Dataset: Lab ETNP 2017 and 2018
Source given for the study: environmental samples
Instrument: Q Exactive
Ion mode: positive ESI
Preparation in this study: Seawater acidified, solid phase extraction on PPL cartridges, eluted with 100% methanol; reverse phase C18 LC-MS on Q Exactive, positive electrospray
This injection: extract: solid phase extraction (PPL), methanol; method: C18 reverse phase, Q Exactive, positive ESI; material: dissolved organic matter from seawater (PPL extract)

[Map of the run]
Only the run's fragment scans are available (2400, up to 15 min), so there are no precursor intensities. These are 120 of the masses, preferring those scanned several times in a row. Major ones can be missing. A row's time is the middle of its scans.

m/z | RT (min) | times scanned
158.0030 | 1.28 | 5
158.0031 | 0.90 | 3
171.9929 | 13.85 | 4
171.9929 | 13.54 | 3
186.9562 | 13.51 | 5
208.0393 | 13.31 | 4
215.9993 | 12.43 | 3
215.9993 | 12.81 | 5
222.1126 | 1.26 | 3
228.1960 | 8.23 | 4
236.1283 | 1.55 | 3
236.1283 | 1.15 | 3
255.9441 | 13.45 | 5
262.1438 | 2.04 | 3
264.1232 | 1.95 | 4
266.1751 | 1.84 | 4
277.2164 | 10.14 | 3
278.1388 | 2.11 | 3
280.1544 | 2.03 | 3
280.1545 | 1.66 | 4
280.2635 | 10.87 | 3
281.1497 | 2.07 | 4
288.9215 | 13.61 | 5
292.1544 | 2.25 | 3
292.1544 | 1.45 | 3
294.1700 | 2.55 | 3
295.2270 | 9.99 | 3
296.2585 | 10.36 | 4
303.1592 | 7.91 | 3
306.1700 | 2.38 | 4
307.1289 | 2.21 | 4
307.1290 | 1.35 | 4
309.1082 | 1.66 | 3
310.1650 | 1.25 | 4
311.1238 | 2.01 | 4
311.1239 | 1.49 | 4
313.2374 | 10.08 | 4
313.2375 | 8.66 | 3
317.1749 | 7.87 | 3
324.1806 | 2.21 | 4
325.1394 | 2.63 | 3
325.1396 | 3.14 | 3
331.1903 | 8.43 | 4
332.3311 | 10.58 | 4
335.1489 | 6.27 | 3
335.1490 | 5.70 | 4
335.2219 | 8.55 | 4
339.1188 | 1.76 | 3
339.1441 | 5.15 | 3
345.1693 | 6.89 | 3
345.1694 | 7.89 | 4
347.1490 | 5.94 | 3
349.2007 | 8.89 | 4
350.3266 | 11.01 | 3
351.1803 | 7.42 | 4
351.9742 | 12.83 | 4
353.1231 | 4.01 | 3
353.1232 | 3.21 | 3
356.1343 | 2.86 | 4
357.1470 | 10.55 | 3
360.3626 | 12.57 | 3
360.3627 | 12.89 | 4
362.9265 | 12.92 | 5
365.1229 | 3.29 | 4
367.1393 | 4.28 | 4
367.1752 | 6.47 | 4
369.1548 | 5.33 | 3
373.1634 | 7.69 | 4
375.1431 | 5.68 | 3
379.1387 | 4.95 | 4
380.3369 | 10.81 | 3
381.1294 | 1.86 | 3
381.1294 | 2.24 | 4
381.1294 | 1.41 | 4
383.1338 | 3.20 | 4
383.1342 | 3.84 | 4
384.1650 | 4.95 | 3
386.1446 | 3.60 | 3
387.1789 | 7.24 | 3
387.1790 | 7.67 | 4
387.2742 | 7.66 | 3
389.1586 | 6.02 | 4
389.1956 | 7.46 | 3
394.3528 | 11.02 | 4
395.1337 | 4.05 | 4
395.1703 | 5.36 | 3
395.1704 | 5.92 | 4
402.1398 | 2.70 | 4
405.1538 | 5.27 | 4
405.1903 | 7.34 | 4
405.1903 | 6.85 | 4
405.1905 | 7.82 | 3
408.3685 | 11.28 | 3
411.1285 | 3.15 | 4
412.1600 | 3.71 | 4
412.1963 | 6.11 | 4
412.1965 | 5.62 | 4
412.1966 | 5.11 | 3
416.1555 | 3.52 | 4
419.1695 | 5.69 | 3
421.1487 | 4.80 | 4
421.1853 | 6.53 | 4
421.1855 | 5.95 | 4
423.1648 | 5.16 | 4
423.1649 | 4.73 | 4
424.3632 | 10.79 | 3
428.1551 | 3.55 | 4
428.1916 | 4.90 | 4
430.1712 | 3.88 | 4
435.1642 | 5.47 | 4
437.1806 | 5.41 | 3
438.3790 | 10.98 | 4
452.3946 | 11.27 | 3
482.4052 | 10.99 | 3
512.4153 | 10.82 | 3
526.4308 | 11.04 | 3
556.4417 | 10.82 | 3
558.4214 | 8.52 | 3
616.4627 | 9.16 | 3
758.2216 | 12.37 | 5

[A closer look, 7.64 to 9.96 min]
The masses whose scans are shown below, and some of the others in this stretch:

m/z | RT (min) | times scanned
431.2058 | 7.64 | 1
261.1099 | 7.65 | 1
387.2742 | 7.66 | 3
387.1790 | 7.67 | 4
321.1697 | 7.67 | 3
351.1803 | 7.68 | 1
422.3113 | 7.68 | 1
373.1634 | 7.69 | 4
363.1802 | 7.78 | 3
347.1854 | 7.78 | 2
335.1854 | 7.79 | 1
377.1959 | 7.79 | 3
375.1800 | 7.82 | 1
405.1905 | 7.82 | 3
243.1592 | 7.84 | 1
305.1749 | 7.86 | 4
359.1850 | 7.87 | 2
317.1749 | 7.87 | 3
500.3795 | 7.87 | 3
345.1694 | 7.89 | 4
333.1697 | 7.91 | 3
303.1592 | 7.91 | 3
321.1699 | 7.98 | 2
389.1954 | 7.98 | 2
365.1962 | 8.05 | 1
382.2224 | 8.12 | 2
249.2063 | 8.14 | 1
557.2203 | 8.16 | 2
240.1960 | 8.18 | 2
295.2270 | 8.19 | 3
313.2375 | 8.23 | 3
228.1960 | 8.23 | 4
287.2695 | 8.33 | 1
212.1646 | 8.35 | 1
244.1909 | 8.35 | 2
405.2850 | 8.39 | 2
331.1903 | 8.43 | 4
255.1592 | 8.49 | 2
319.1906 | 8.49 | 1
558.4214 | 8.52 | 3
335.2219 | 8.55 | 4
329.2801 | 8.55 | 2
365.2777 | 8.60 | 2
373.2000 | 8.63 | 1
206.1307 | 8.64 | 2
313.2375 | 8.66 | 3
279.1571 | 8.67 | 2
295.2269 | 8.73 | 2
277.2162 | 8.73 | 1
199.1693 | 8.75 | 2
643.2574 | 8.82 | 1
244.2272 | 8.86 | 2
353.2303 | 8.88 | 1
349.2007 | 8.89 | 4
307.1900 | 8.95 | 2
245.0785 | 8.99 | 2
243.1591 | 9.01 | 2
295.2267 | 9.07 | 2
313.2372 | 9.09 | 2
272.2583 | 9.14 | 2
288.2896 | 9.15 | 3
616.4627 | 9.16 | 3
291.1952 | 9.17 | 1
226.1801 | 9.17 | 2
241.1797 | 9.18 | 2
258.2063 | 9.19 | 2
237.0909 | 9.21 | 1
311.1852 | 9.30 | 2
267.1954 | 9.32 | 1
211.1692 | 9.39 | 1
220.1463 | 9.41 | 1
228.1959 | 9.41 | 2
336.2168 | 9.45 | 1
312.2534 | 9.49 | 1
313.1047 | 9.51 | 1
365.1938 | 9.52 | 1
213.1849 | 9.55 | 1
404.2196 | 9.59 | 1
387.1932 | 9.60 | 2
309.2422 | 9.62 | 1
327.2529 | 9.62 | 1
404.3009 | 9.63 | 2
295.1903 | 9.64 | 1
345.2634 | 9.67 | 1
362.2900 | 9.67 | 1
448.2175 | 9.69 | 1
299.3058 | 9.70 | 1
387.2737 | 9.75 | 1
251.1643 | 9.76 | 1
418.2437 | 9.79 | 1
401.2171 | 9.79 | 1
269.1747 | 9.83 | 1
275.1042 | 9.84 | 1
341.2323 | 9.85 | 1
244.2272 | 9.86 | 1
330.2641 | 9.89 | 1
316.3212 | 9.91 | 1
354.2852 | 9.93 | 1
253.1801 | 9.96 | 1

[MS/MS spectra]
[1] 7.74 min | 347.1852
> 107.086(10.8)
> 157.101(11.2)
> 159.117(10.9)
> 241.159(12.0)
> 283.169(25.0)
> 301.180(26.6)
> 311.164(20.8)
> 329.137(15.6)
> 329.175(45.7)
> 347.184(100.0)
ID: Ion formula C20H27O5+; adduct and structure open. Confidence 1.00.
Peaks:
- 107.086 = C8H11+
- 157.101 = C12H13+
- 159.117 = C12H15+
- 241.159 = C17H21O+
- 283.169 = C19H23O2+ (loss of CH2O2 + H2O)
- 301.180 = C19H25O3+ (loss of CH2O2)
- 311.164 = C20H23O3+ (loss of 2 H2O)
- 329.175 = C20H25O4+ (loss of H2O)
- 347.184 = C20H27O5+ (precursor)

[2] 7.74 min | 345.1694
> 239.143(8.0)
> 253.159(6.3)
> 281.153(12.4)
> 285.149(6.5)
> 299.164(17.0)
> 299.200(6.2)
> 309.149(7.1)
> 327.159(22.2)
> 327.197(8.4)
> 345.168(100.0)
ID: Ion formula C20H25O5+; adduct and structure open. Confidence 1.00.
Peaks:
- 239.143 = C17H19O+
- 253.159 = C18H21O+ (loss of C2H4O4)
- 281.153 = C19H21O2+ (loss of CH2O2 + H2O)
- 285.149 = C18H21O3+ (loss of C2H4O2)
- 299.164 = C19H23O3+ (loss of CH2O2)
- 309.149 = C20H21O3+ (loss of 2 H2O)
- 327.159 = C20H23O4+ (loss of H2O)
- 345.168 = C20H25O5+ (precursor)

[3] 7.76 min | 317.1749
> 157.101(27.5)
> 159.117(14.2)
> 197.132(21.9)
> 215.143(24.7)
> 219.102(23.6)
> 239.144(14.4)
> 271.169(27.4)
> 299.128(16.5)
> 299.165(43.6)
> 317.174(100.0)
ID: Ion formula C19H25O4+; adduct and structure open. Confidence 1.00.
Peaks:
- 157.101 = C12H13+
- 159.117 = C12H15+
- 197.132 = C15H17+
- 215.143 = C15H19O+
- 219.102 = C13H15O3+ (loss of C6H10O)
- 239.144 = C17H19O+ (loss of C2H6O3)
- 271.169 = C18H23O2+ (loss of CH2O2)
- 299.165 = C19H23O3+ (loss of H2O)
- 317.174 = C19H25O4+ (precursor)

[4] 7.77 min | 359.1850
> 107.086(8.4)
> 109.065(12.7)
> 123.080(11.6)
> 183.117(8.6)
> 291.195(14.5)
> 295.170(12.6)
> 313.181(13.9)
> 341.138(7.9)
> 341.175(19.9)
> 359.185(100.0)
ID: Ion formula C21H27O5+; adduct and structure open. Confidence 1.00.
Peaks:
- 107.086 = C8H11+
- 109.065 = C7H9O+
- 123.080 = C8H11O+
- 183.117 = C14H15+
- 295.170 = C20H23O2+ (loss of CH2O2 + H2O)
- 313.181 = C20H25O3+ (loss of CH2O2)
- 341.175 = C21H25O4+ (loss of H2O)
- 359.185 = C21H27O5+ (precursor)

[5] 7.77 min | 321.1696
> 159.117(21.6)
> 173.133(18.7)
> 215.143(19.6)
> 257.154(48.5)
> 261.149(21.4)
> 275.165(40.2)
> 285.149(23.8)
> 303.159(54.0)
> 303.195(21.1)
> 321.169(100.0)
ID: Ion C18H25O5+, likely [M+H]+ of C18H24O5; structure open. Confidence 0.90.
Peaks:
- 159.117 = C12H15+
- 173.133 = C13H17+
- 215.143 = C15H19O+
- 257.154 = C17H21O2+ (loss of CH2O2 + H2O)
- 261.149 = C16H21O3+ (loss of C2H4O2)
- 275.165 = C17H23O3+ (loss of CH2O2)
- 285.149 = C18H21O3+ (loss of 2 H2O)
- 303.159 = C18H23O4+ (loss of H2O)
- 321.169 = C18H25O5+ (precursor)

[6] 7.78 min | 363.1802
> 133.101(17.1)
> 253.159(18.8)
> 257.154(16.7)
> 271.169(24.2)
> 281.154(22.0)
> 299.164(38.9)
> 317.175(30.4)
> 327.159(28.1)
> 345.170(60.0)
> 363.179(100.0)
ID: Ion C20H27O6+, likely [M+H]+ of C20H26O6; structure open. Confidence 0.91.
Peaks:
- 133.101 = C10H13+
- 253.159 = C18H21O+
- 257.154 = C17H21O2+
- 271.169 = C18H23O2+ (loss of C2H4O4)
- 281.154 = C19H21O2+
- 299.164 = C19H23O3+ (loss of CH2O2 + H2O)
- 317.175 = C19H25O4+ (loss of CH2O2)
- 327.159 = C20H23O4+ (loss of 2 H2O)
- 345.170 = C20H25O5+ (loss of H2O)
- 363.179 = C20H27O6+ (precursor)

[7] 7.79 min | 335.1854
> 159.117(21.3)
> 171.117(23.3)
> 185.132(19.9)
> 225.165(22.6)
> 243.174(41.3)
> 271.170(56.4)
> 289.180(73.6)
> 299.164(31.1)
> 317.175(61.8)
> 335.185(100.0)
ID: Ion formula C19H27O5+; adduct and structure open. Confidence 1.00.
Peaks:
- 159.117 = C12H15+
- 171.117 = C13H15+
- 185.132 = C14H17+
- 225.165 = C17H21+
- 243.174 = C17H23O+ (loss of C2H4O4)
- 271.170 = C18H23O2+ (loss of CH2O2 + H2O)
- 289.180 = C18H25O3+ (loss of CH2O2)
- 299.164 = C19H23O3+ (loss of 2 H2O)
- 317.175 = C19H25O4+ (loss of H2O)
- 335.185 = C19H27O5+ (precursor)

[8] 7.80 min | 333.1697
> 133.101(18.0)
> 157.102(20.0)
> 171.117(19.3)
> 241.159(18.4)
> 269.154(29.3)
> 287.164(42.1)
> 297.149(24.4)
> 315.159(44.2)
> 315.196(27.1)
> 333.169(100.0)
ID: Ion formula C19H25O5+; adduct and structure open. Confidence 1.00.
Peaks:
- 133.101 = C10H13+
- 157.102 = C12H13+
- 171.117 = C13H15+
- 241.159 = C17H21O+ (loss of C2H4O4)
- 269.154 = C18H21O2+ (loss of CH2O2 + H2O)
- 287.164 = C18H23O3+ (loss of CH2O2)
- 297.149 = C19H21O3+ (loss of 2 H2O)
- 315.159 = C19H23O4+ (loss of H2O)
- 333.169 = C19H25O5+ (precursor)

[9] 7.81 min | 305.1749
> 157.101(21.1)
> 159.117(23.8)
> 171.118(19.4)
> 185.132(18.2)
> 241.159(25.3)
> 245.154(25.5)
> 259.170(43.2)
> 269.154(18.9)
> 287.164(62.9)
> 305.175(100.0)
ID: Ion formula C18H25O4+; adduct and structure open. Confidence 1.00.
Peaks:
- 157.101 = C12H13+
- 159.117 = C12H15+
- 171.118 = C13H15+
- 185.132 = C14H17+
- 241.159 = C17H21O+ (loss of CH2O2 + H2O)
- 245.154 = C16H21O2+ (loss of C2H4O2)
- 259.170 = C17H23O2+ (loss of CH2O2)
- 269.154 = C18H21O2+ (loss of 2 H2O)
- 287.164 = C18H23O3+ (loss of H2O)
- 305.175 = C18H25O4+ (precursor)

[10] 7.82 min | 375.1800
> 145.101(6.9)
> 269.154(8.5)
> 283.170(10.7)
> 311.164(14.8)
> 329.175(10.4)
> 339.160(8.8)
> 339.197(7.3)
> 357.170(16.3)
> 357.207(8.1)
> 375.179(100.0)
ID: Ion formula C21H27O6+; adduct and structure open. Confidence 1.00.
Peaks:
- 145.101 = C11H13+
- 269.154 = C18H21O2+
- 283.170 = C19H23O2+ (loss of C2H4O4)
- 311.164 = C20H23O3+ (loss of CH2O2 + H2O)
- 329.175 = C20H25O4+ (loss of CH2O2)
- 339.160 = C21H23O4+ (loss of 2 H2O)
- 357.170 = C21H25O5+ (loss of H2O)
- 375.179 = C21H27O6+ (precursor)

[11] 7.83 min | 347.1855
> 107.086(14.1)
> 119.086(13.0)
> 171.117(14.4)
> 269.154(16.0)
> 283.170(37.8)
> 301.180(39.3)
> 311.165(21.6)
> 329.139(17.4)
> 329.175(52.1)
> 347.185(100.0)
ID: Ion formula C20H27O5+; adduct and structure open. Confidence 1.00.
Peaks:
- 107.086 = C8H11+
- 119.086 = C9H11+
- 171.117 = C13H15+
- 269.154 = C18H21O2+ (loss of C2H6O3)
- 283.170 = C19H23O2+ (loss of CH2O2 + H2O)
- 301.180 = C19H25O3+ (loss of CH2O2)
- 311.165 = C20H23O3+ (loss of 2 H2O)
- 329.175 = C20H25O4+ (loss of H2O)
- 347.185 = C20H27O5+ (precursor)

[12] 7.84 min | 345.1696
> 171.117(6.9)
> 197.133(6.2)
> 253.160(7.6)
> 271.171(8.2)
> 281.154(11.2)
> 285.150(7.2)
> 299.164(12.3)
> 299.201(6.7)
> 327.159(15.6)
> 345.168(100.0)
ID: Ion formula C20H25O5+; adduct and structure open. Confidence 1.00.
Peaks:
- 171.117 = C13H15+
- 197.133 = C15H17+
- 253.160 = C18H21O+ (loss of C2H4O4)
- 281.154 = C19H21O2+ (loss of CH2O2 + H2O)
- 285.150 = C18H21O3+ (loss of C2H4O2)
- 299.164 = C19H23O3+ (loss of CH2O2)
- 327.159 = C20H23O4+ (loss of H2O)
- 345.168 = C20H25O5+ (precursor)

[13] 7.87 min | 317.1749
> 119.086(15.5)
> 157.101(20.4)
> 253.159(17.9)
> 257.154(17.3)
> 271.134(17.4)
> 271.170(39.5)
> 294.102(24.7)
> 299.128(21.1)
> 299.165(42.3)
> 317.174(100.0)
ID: Ion formula C19H25O4+; adduct and structure open. Confidence 1.00.
Peaks:
- 119.086 = C9H11+
- 157.101 = C12H13+
- 253.159 = C18H21O+ (loss of CH2O2 + H2O)
- 257.154 = C17H21O2+ (loss of C2H4O2)
- 271.134 = C17H19O3+ (loss of C2H6O)
- 271.170 = C18H23O2+ (loss of CH2O2)
- 299.165 = C19H23O3+ (loss of H2O)
- 317.174 = C19H25O4+ (precursor)

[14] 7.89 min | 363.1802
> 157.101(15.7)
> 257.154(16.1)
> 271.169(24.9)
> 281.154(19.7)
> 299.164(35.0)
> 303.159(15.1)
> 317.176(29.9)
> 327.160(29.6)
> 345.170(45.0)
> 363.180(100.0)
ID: Ion C20H27O6+, likely [M+H]+ of C20H26O6; structure open. Confidence 0.91.
Peaks:
- 157.101 = C12H13+
- 257.154 = C17H21O2+
- 271.169 = C18H23O2+ (loss of C2H4O4)
- 281.154 = C19H21O2+
- 299.164 = C19H23O3+ (loss of CH2O2 + H2O)
- 303.159 = C18H23O4+ (loss of C2H4O2)
- 317.176 = C19H25O4+ (loss of CH2O2)
- 327.160 = C20H23O4+ (loss of 2 H2O)
- 345.170 = C20H25O5+ (loss of H2O)
- 363.180 = C20H27O6+ (precursor)

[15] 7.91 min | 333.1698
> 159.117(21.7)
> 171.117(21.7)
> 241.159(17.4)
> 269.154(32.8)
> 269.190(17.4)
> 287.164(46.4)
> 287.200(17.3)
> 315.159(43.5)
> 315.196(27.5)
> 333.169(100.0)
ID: Ion formula C19H25O5+; adduct and structure open. Confidence 1.00.
Peaks:
- 159.117 = C12H15+
- 171.117 = C13H15+
- 241.159 = C17H21O+ (loss of C2H4O4)
- 269.154 = C18H21O2+ (loss of CH2O2 + H2O)
- 287.164 = C18H23O3+ (loss of CH2O2)
- 315.159 = C19H23O4+ (loss of H2O)
- 333.169 = C19H25O5+ (precursor)

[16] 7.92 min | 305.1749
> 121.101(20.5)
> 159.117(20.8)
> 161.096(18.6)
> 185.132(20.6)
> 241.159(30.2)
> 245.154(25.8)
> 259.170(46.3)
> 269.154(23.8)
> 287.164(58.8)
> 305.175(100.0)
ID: Ion formula C18H25O4+; adduct and structure open. Confidence 1.00.
Peaks:
- 121.101 = C9H13+
- 159.117 = C12H15+
- 161.096 = C11H13O+
- 185.132 = C14H17+
- 241.159 = C17H21O+ (loss of CH2O2 + H2O)
- 245.154 = C16H21O2+ (loss of C2H4O2)
- 259.170 = C17H23O2+ (loss of CH2O2)
- 269.154 = C18H21O2+ (loss of 2 H2O)
- 287.164 = C18H23O3+ (loss of H2O)
- 305.175 = C18H25O4+ (precursor)

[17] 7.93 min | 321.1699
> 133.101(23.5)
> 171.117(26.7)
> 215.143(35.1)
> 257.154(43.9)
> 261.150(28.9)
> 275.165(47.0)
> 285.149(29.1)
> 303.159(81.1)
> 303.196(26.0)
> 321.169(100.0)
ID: Ion C18H25O5+, likely [M+H]+ of C18H24O5; structure open. Confidence 0.88.
Peaks:
- 133.101 = C10H13+
- 171.117 = C13H15+
- 215.143 = C15H19O+
- 257.154 = C17H21O2+ (loss of CH2O2 + H2O)
- 261.150 = C16H21O3+ (loss of C2H4O2)
- 275.165 = C17H23O3+ (loss of CH2O2)
- 285.149 = C18H21O3+ (loss of 2 H2O)
- 303.159 = C18H23O4+ (loss of H2O)
- 321.169 = C18H25O5+ (precursor)

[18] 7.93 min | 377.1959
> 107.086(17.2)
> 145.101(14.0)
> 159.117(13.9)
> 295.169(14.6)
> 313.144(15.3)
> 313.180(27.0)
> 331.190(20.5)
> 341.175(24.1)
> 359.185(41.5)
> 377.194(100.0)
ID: Ion C21H29O6+, likely [M+H]+ of C21H28O6; structure open. Confidence 0.91.
Peaks:
- 107.086 = C8H11+
- 145.101 = C11H13+
- 159.117 = C12H15+
- 295.169 = C20H23O2+
- 313.144 = C19H21O4+
- 313.180 = C20H25O3+ (loss of CH2O2 + H2O)
- 331.190 = C20H27O4+ (loss of CH2O2)
- 341.175 = C21H25O4+ (loss of 2 H2O)
- 359.185 = C21H27O5+ (loss of H2O)
- 377.194 = C21H29O6+ (precursor)

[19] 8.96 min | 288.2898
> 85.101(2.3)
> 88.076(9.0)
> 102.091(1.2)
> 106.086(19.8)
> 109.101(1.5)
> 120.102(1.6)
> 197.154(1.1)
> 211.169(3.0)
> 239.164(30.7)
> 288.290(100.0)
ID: Ion formula C17H38NO2+; adduct and structure open.

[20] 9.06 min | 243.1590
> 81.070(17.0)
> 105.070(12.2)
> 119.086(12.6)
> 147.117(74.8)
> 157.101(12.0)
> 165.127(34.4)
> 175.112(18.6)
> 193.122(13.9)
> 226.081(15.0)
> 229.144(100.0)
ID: Tentatively the lipid FA 12:2;O2 methyl ester (C13H22O4, [M+H]+). Confidence 0.54.
Peaks:
- 81.070 = C6H9+
- 105.070 = C8H9+
- 119.086 = C9H11+
- 147.117 = C11H15+
- 157.101 = C12H13+
- 165.127 = C11H17O+ (loss of C2H6O3)
- 175.112 = C12H15O+
- 193.122 = C12H17O2+
- 229.144 = C12H21O4+ (loss of CH2)

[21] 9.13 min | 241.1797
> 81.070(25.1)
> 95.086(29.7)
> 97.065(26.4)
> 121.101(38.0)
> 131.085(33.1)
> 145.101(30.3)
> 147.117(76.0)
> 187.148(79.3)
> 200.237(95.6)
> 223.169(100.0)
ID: Tentatively the lipid FA 14:2;O (C14H24O3, [M+H]+). Confidence 0.51.
Peaks:
- 81.070 = C6H9+
- 95.086 = C7H11+
- 97.065 = C6H9O+
- 121.101 = C9H13+
- 131.085 = C10H11+
- 145.101 = C11H13+
- 147.117 = C11H15+
- 187.148 = C14H19+ (loss of 3 H2O)
- 223.169 = C14H23O2+ (loss of H2O)

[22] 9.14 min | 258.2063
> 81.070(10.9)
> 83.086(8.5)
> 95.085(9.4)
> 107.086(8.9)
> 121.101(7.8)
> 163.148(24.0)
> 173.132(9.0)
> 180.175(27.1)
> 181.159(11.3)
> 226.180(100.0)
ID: Elutes with scan 21, and together they fit one molecule, C14H24O3, as [M+H]+ there and [M+NH4]+ here. So this ion is probably C14H28NO3+.
Peaks:
- 81.070 = C6H9+
- 83.086 = C6H11+
- 95.085 = C7H11+
- 107.086 = C8H11+
- 121.101 = C9H13+
- 163.148 = C12H19+
- 173.132 = C13H17+
- 180.175 = C12H22N+ (loss of C2H6O3)
- 181.159 = C12H21O+ (loss of C2H7NO2)
- 226.180 = C13H24NO2+ (loss of CH4O)

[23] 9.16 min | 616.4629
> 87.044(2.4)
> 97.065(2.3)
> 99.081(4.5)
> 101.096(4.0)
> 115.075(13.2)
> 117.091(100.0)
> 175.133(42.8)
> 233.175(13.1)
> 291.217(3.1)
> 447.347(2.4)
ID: PPG (10), CC(O)COC(C)COC(C)COC(C)COC(C)COC(C)COC(C)COC(C)COC(C)COC(C)CO or a close isomer (C30H62O11, [M+NH4]+). Confidence 0.95. Likely class: Organooxygen compounds.
Candidates for C30H62O11 [M+NH4]+, with the chance of each:
- 48% PPG (10), CC(O)COC(C)COC(C)COC(C)COC(C)COC(C)COC(C)COC(C)COC(C)COC(C)CO
- 10% CC(O)COC(C)COC(C)COC(C)COC(C)COCC(C)OCC(C)OCC(C)OCC(C)OCC(C)O
- 42% none of these
Peaks:
- 99.081 = C6H11O+
- 115.075 = C6H11O2+
- 117.091 = C6H13O2+
- 175.133 = C9H19O3+
- 233.175 = C12H25O4+

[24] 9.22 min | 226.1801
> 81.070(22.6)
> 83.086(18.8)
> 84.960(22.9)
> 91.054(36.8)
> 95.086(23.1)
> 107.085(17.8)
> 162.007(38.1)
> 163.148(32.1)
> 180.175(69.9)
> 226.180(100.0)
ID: Ion formula C13H24NO2+; adduct and structure open. Confidence 1.00.
Candidates, with the chance of each:
- 7% 13-amino-13-oxotridecanoic acid, NC(=O)CCCCCCCCCCCC(=O)O as [M+H-H2O]+ (in silico)
- 4% 12-cyanododecanoic acid, N#CCCCCCCCCCCCC(=O)O as [M+H]+
- 89% none of these
Peaks:
- 81.070 = C6H9+
- 83.086 = C6H11+
- 91.054 = C7H7+
- 95.086 = C7H11+
- 107.085 = C8H11+
- 163.148 = C12H19+ (loss of CH5NO2)
- 180.175 = C12H22N+ (loss of CH2O2)
- 226.180 = C13H24NO2+ (precursor)

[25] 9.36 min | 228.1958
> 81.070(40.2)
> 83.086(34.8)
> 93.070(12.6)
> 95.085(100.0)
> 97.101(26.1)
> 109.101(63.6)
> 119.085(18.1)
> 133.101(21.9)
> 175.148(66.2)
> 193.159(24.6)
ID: Ion formula C13H26NO2+; adduct and structure open. Confidence 1.00. Likely class: Fatty Acyls.
Peaks:
- 81.070 = C6H9+
- 83.086 = C6H11+
- 93.070 = C7H9+
- 95.085 = C7H11+
- 97.101 = C7H13+
- 109.101 = C8H13+
- 119.085 = C9H11+
- 133.101 = C10H13+
- 175.148 = C13H19+ (loss of 2 H2O + NH3)
- 193.159 = C13H21O+ (loss of H2O + NH3)

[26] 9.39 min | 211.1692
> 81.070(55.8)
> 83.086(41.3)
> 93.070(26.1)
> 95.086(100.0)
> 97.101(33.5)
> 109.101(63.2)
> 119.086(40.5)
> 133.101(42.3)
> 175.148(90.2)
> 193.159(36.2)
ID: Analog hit: 3-hydroxylauric acid | CCCCCCCCCC(O)CC(=O)O | [M+H-H2O]+ | delta +12.0000 | +C. Ion formula C13H23O2+. The formula is firmer than the structure.
Peaks:
- 81.070 = C6H9+
- 83.086 = C6H11+
- 93.070 = C7H9+
- 95.086 = C7H11+
- 97.101 = C7H13+
- 109.101 = C8H13+
- 133.101 = C10H13+
- 175.148 = C13H19+ (loss of 2 H2O)
- 193.159 = C13H21O+ (loss of H2O)

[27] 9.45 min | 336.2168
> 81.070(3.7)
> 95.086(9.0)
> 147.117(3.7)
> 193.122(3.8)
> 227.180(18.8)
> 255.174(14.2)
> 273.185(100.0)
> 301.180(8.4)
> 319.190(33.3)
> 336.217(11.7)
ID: Ion C19H30NO4+, likely [M+NH4]+ of C19H26O4; structure open. Confidence 0.94.
Peaks:
- 95.086 = C7H11+
- 227.180 = C17H23+
- 255.174 = C18H23O+
- 273.185 = C18H25O2+ (loss of CH5NO2)
- 301.180 = C19H25O3+ (loss of H2O + NH3)
- 319.190 = C19H27O4+ (loss of NH3)
- 336.217 = C19H30NO4+ (precursor)

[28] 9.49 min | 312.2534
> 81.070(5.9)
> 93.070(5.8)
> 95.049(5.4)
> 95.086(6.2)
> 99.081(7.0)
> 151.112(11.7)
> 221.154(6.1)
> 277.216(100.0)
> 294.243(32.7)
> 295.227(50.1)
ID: Ion formula C18H34NO3+; adduct and structure open. Confidence 1.00.
Peaks:
- 81.070 = C6H9+
- 93.070 = C7H9+
- 95.049 = C6H7O+
- 95.086 = C7H11+
- 99.081 = C6H11O+
- 151.112 = C10H15O+
- 277.216 = C18H29O2+ (loss of H2O + NH3)
- 294.243 = C18H32NO2+ (loss of H2O)
- 295.227 = C18H31O3+ (loss of NH3)

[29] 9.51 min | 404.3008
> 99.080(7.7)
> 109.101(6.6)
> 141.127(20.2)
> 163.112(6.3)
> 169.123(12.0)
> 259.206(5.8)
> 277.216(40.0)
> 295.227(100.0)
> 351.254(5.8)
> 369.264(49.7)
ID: Tentatively the lipid MG 18:2;O2 (C21H38O6, [M+NH4]+). Confidence 0.57.
Peaks:
- 99.080 = C6H11O+
- 109.101 = C8H13+
- 141.127 = C9H17O+
- 163.112 = C11H15O+
- 169.123 = C10H17O2+
- 259.206 = C18H27O+
- 277.216 = C18H29O2+
- 295.227 = C18H31O3+
- 351.254 = C21H35O4+ (loss of 2 H2O + NH3)
- 369.264 = C21H37O5+ (loss of H2O + NH3)

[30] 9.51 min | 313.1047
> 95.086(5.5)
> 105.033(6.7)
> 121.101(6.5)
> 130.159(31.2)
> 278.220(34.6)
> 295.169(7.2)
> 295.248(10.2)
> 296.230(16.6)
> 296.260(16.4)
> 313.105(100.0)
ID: Ion formula C16H18NaO5+; adduct and structure open. Another ion of the same compound would help confirm this.

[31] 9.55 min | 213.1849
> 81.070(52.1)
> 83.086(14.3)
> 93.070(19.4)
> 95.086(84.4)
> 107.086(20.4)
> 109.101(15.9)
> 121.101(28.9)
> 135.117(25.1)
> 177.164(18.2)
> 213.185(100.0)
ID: Ion formula C13H25O2+; adduct and structure open. Confidence 1.00.
Peaks:
- 81.070 = C6H9+
- 83.086 = C6H11+
- 93.070 = C7H9+
- 95.086 = C7H11+
- 107.086 = C8H11+
- 109.101 = C8H13+
- 135.117 = C10H15+
- 177.164 = C13H21+ (loss of 2 H2O)
- 213.185 = C13H25O2+ (precursor)

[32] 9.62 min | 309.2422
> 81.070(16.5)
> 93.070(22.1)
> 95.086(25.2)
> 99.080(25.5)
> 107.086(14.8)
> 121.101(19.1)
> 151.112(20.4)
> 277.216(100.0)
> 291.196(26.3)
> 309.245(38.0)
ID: Ion formula C19H33O3+; adduct and structure open. Confidence 0.91.
Peaks:
- 81.070 = C6H9+
- 93.070 = C7H9+
- 95.086 = C7H11+
- 99.080 = C6H11O+
- 107.086 = C8H11+
- 121.101 = C9H13+
- 151.112 = C10H15O+
- 277.216 = C18H29O2+ (loss of CH4O)
- 309.245 = C19H33O3+ (precursor)

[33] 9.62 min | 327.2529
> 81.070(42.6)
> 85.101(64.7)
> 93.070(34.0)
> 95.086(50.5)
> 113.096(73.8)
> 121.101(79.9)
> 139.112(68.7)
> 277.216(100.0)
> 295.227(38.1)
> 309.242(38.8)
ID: Ion C19H35O4+, likely [M+H]+ of C19H34O4; structure open. Confidence 0.95. Likely class: Fatty Acyls.
Peaks:
- 81.070 = C6H9+
- 85.101 = C6H13+
- 93.070 = C7H9+
- 95.086 = C7H11+
- 113.096 = C7H13O+
- 121.101 = C9H13+
- 139.112 = C9H15O+
- 277.216 = C18H29O2+
- 295.227 = C18H31O3+ (loss of CH4O)

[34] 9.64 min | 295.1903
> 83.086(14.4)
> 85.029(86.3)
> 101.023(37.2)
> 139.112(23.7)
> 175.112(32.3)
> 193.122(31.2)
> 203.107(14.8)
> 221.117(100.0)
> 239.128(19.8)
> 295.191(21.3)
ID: Ion C17H27O4+, likely [M+H]+ of C17H26O4; structure open. Confidence 0.86.
Peaks:
- 83.086 = C6H11+
- 85.029 = C4H5O2+
- 101.023 = C4H5O3+
- 139.112 = C9H15O+
- 175.112 = C12H15O+
- 193.122 = C12H17O2+
- 221.117 = C13H17O3+ (loss of C4H10O)
- 239.128 = C13H19O4+ (loss of C4H8)
- 295.191 = C17H27O4+ (precursor)

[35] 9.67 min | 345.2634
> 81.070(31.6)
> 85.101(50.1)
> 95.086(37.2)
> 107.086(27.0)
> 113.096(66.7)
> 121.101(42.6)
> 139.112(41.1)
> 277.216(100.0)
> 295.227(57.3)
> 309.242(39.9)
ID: Tentatively the lipid FA 18:1;O3 methyl ester (C19H36O5, [M+H]+). Confidence 0.54.
Peaks:
- 81.070 = C6H9+
- 85.101 = C6H13+
- 95.086 = C7H11+
- 107.086 = C8H11+
- 113.096 = C7H13O+
- 121.101 = C9H13+
- 139.112 = C9H15O+
- 277.216 = C18H29O2+
- 295.227 = C18H31O3+
- 309.242 = C19H33O3+ (loss of 2 H2O)

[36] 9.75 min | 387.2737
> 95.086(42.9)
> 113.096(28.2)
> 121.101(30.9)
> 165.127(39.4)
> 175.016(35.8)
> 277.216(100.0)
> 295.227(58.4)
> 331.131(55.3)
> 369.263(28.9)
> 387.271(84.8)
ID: Neutral losses: H2O to 369.263. Low-mass fragments fit 165.127 C11H17O+, 121.101 C9H13+, 113.096 C7H13O+, 95.086 C7H11+.

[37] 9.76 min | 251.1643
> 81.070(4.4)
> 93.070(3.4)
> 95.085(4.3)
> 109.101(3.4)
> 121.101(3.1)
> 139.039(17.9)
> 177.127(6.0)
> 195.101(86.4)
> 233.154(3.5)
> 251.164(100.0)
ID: Ion formula C15H23O3+; adduct and structure open. Confidence 1.00.
Peaks:
- 81.070 = C6H9+
- 95.085 = C7H11+
- 139.039 = C7H7O3+
- 177.127 = C12H17O+ (loss of C3H6O2)
- 195.101 = C11H15O3+ (loss of C4H8)
- 233.154 = C15H21O2+ (loss of H2O)
- 251.164 = C15H23O3+ (precursor)

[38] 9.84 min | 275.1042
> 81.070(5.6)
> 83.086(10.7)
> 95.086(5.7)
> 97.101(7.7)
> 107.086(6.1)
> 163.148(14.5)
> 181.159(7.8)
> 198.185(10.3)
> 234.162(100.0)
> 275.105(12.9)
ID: Ion formula C17H16NaO2+; adduct and structure open. Another ion of the same compound would help confirm this. Some main peaks are unassigned, so the spectrum may be mixed.

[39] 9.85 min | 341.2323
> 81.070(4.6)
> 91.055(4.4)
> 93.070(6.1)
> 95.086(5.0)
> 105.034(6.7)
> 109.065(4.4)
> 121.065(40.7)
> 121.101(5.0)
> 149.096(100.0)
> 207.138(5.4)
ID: Best ion formula, uncertain: C19H33O5+. Confidence 0.69.
Peaks:
- 81.070 = C6H9+
- 91.055 = C7H7+
- 93.070 = C7H9+
- 95.086 = C7H11+
- 105.034 = C7H5O+
- 109.065 = C7H9O+
- 121.065 = C8H9O+
- 121.101 = C9H13+
- 149.096 = C10H13O+
- 207.138 = C13H19O2+

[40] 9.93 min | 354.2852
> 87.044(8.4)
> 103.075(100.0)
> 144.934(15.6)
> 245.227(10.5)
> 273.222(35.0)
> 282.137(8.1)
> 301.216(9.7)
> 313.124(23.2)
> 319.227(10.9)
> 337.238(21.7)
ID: Best ion formula, uncertain: C17H40NO6+. This spectrum alone may not be enough to confirm it. Some main peaks are unassigned, so the spectrum may be mixed.

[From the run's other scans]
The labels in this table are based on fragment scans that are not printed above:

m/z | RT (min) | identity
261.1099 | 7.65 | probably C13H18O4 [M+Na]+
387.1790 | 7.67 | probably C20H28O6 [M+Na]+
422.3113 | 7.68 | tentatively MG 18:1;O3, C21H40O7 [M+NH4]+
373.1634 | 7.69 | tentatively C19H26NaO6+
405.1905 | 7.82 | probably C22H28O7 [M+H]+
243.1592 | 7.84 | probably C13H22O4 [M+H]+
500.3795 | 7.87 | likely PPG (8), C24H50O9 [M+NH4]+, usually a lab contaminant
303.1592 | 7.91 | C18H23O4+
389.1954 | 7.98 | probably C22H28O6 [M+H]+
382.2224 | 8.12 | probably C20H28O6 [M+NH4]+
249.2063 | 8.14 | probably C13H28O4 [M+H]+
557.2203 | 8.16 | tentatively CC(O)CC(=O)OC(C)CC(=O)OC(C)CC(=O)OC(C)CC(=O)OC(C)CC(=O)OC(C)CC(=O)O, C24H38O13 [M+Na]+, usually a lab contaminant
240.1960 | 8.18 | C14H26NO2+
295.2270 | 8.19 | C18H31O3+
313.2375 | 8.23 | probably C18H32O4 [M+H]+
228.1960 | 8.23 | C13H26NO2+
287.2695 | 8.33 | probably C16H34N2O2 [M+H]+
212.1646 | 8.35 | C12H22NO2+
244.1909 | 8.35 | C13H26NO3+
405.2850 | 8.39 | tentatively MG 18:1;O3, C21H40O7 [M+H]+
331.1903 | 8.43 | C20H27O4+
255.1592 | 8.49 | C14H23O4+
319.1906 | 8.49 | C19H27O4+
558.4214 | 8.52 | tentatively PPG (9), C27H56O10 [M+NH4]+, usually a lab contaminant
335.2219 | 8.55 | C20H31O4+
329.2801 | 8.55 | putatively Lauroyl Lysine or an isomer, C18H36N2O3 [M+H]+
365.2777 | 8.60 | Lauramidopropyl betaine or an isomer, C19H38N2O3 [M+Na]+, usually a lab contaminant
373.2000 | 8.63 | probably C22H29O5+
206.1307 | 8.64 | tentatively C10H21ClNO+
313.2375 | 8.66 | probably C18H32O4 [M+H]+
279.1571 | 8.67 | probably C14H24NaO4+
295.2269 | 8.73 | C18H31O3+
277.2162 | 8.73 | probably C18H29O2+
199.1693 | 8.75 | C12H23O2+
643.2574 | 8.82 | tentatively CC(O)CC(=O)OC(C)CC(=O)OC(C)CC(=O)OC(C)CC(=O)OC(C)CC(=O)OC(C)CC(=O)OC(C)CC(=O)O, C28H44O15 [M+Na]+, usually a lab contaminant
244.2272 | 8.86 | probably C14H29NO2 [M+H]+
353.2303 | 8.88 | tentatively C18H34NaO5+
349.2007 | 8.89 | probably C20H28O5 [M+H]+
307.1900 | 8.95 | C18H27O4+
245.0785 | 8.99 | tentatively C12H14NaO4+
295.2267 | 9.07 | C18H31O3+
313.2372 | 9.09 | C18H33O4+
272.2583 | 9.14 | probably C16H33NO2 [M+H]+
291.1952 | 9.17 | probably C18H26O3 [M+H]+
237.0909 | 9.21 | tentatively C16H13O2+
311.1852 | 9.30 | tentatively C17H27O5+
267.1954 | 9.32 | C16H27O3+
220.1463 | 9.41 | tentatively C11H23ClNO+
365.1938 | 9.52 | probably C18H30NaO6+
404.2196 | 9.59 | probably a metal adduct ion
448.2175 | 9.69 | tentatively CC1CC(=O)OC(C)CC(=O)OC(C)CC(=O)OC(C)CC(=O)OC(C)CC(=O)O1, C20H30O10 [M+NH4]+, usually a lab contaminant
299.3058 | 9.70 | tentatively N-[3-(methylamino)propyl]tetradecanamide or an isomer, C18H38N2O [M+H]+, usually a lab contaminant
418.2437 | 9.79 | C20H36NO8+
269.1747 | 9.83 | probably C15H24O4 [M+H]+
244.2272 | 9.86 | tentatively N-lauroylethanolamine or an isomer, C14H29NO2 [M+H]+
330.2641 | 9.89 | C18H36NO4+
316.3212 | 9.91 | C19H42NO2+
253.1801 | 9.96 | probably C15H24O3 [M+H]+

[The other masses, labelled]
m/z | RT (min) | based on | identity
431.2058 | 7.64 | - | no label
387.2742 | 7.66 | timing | probably [M+H-H2O]+ of the molecule that gives 422.3113 (tentatively MG 18:1;O3)
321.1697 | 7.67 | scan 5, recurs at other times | probably C18H24O5 [M+H]+ (perhaps background, or a peak's tail)
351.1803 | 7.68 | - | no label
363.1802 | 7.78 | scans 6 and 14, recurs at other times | probably C20H26O6 [M+H]+ (perhaps background, or a peak's tail)
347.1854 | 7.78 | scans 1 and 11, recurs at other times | C20H27O5+ (perhaps background, or a peak's tail)
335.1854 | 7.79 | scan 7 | C19H27O5+
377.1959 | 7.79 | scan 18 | probably C21H28O6 [M+H]+
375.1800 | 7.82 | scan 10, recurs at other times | C21H27O6+ (perhaps background, or a peak's tail)
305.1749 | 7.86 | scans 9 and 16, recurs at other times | C18H25O4+ (perhaps background, or a peak's tail)
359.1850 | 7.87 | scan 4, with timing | probably [M+H-H2O]+ of the molecule that gives 377.1959 (C21H28O6)
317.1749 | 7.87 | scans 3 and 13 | C19H25O4+
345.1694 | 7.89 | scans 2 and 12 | C20H25O5+
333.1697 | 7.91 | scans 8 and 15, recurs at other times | C19H25O5+ (perhaps background, or a peak's tail)
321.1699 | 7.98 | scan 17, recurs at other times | probably C18H24O5 [M+H]+ (perhaps background, or a peak's tail)
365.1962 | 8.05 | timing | probably [M+H]+ of the molecule that gives 382.2224 (C20H28O6)
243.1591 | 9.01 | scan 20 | tentatively FA 12:2;O2 methyl ester, C13H22O4 [M+H]+
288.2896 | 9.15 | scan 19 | probably C17H38NO2+
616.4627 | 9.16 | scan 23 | PPG (10) or an isomer, C30H62O11 [M+NH4]+, usually a lab contaminant
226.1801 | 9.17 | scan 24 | C13H24NO2+
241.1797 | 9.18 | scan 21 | tentatively FA 14:2;O, C14H24O3 [M+H]+
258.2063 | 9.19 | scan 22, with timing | probably [M+NH4]+ of the molecule that gives 241.1797 (tentatively FA 14:2;O)
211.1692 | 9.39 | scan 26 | C13H23O2+
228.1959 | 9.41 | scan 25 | C13H26NO2+
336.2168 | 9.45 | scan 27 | probably C19H26O4 [M+NH4]+
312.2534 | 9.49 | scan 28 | C18H34NO3+
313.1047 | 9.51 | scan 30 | probably C16H18NaO5+
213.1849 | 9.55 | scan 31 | C13H25O2+
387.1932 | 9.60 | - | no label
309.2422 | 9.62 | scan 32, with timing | probably [M+H-2H2O]+ of the molecule that gives 345.2634 (tentatively FA 18:1;O3 methyl ester)
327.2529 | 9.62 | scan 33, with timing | probably [M+H-H2O]+ of the molecule that gives 345.2634 (tentatively FA 18:1;O3 methyl ester)
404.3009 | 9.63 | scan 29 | tentatively MG 18:2;O2, C21H38O6 [M+NH4]+
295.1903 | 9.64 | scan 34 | probably C17H26O4 [M+H]+
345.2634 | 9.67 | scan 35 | tentatively FA 18:1;O3 methyl ester, C19H36O5 [M+H]+
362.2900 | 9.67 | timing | probably [M+NH4]+ of the molecule that gives 345.2634 (tentatively FA 18:1;O3 methyl ester)
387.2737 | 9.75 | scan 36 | no label
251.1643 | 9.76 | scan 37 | C15H23O3+
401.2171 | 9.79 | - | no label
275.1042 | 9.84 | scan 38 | probably C17H16NaO2+ (the spectrum may be mixed)
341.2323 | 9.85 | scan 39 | tentatively C19H33O5+
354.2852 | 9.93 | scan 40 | tentatively C17H40NO6+ (the spectrum may be mixed)

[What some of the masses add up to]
- At 7.68 min, 2 masses probably come from one molecule, tentatively MG 18:1;O3 (C21H40O7): 422.3113 [M+NH4]+ and 387.2742 [M+H-H2O]+.
- At 7.79 min, 2 masses probably come from one molecule, C21H28O6: 377.1959 [M+H]+ and 359.1850 [M+H-H2O]+.
- At 8.12 min, 2 masses probably come from one molecule, C20H28O6: 382.2224 [M+NH4]+ and 365.1962 [M+H]+.
- At 9.18 min, 2 masses probably come from one molecule, tentatively FA 14:2;O (C14H24O3): 241.1797 [M+H]+ and 258.2063 [M+NH4]+.
- At 9.67 min, 4 masses probably come from one molecule, tentatively FA 18:1;O3 methyl ester (C19H36O5): 345.2634 [M+H]+, 362.2900 [M+NH4]+, 327.2529 [M+H-H2O]+ and 309.2422 [M+H-2H2O]+.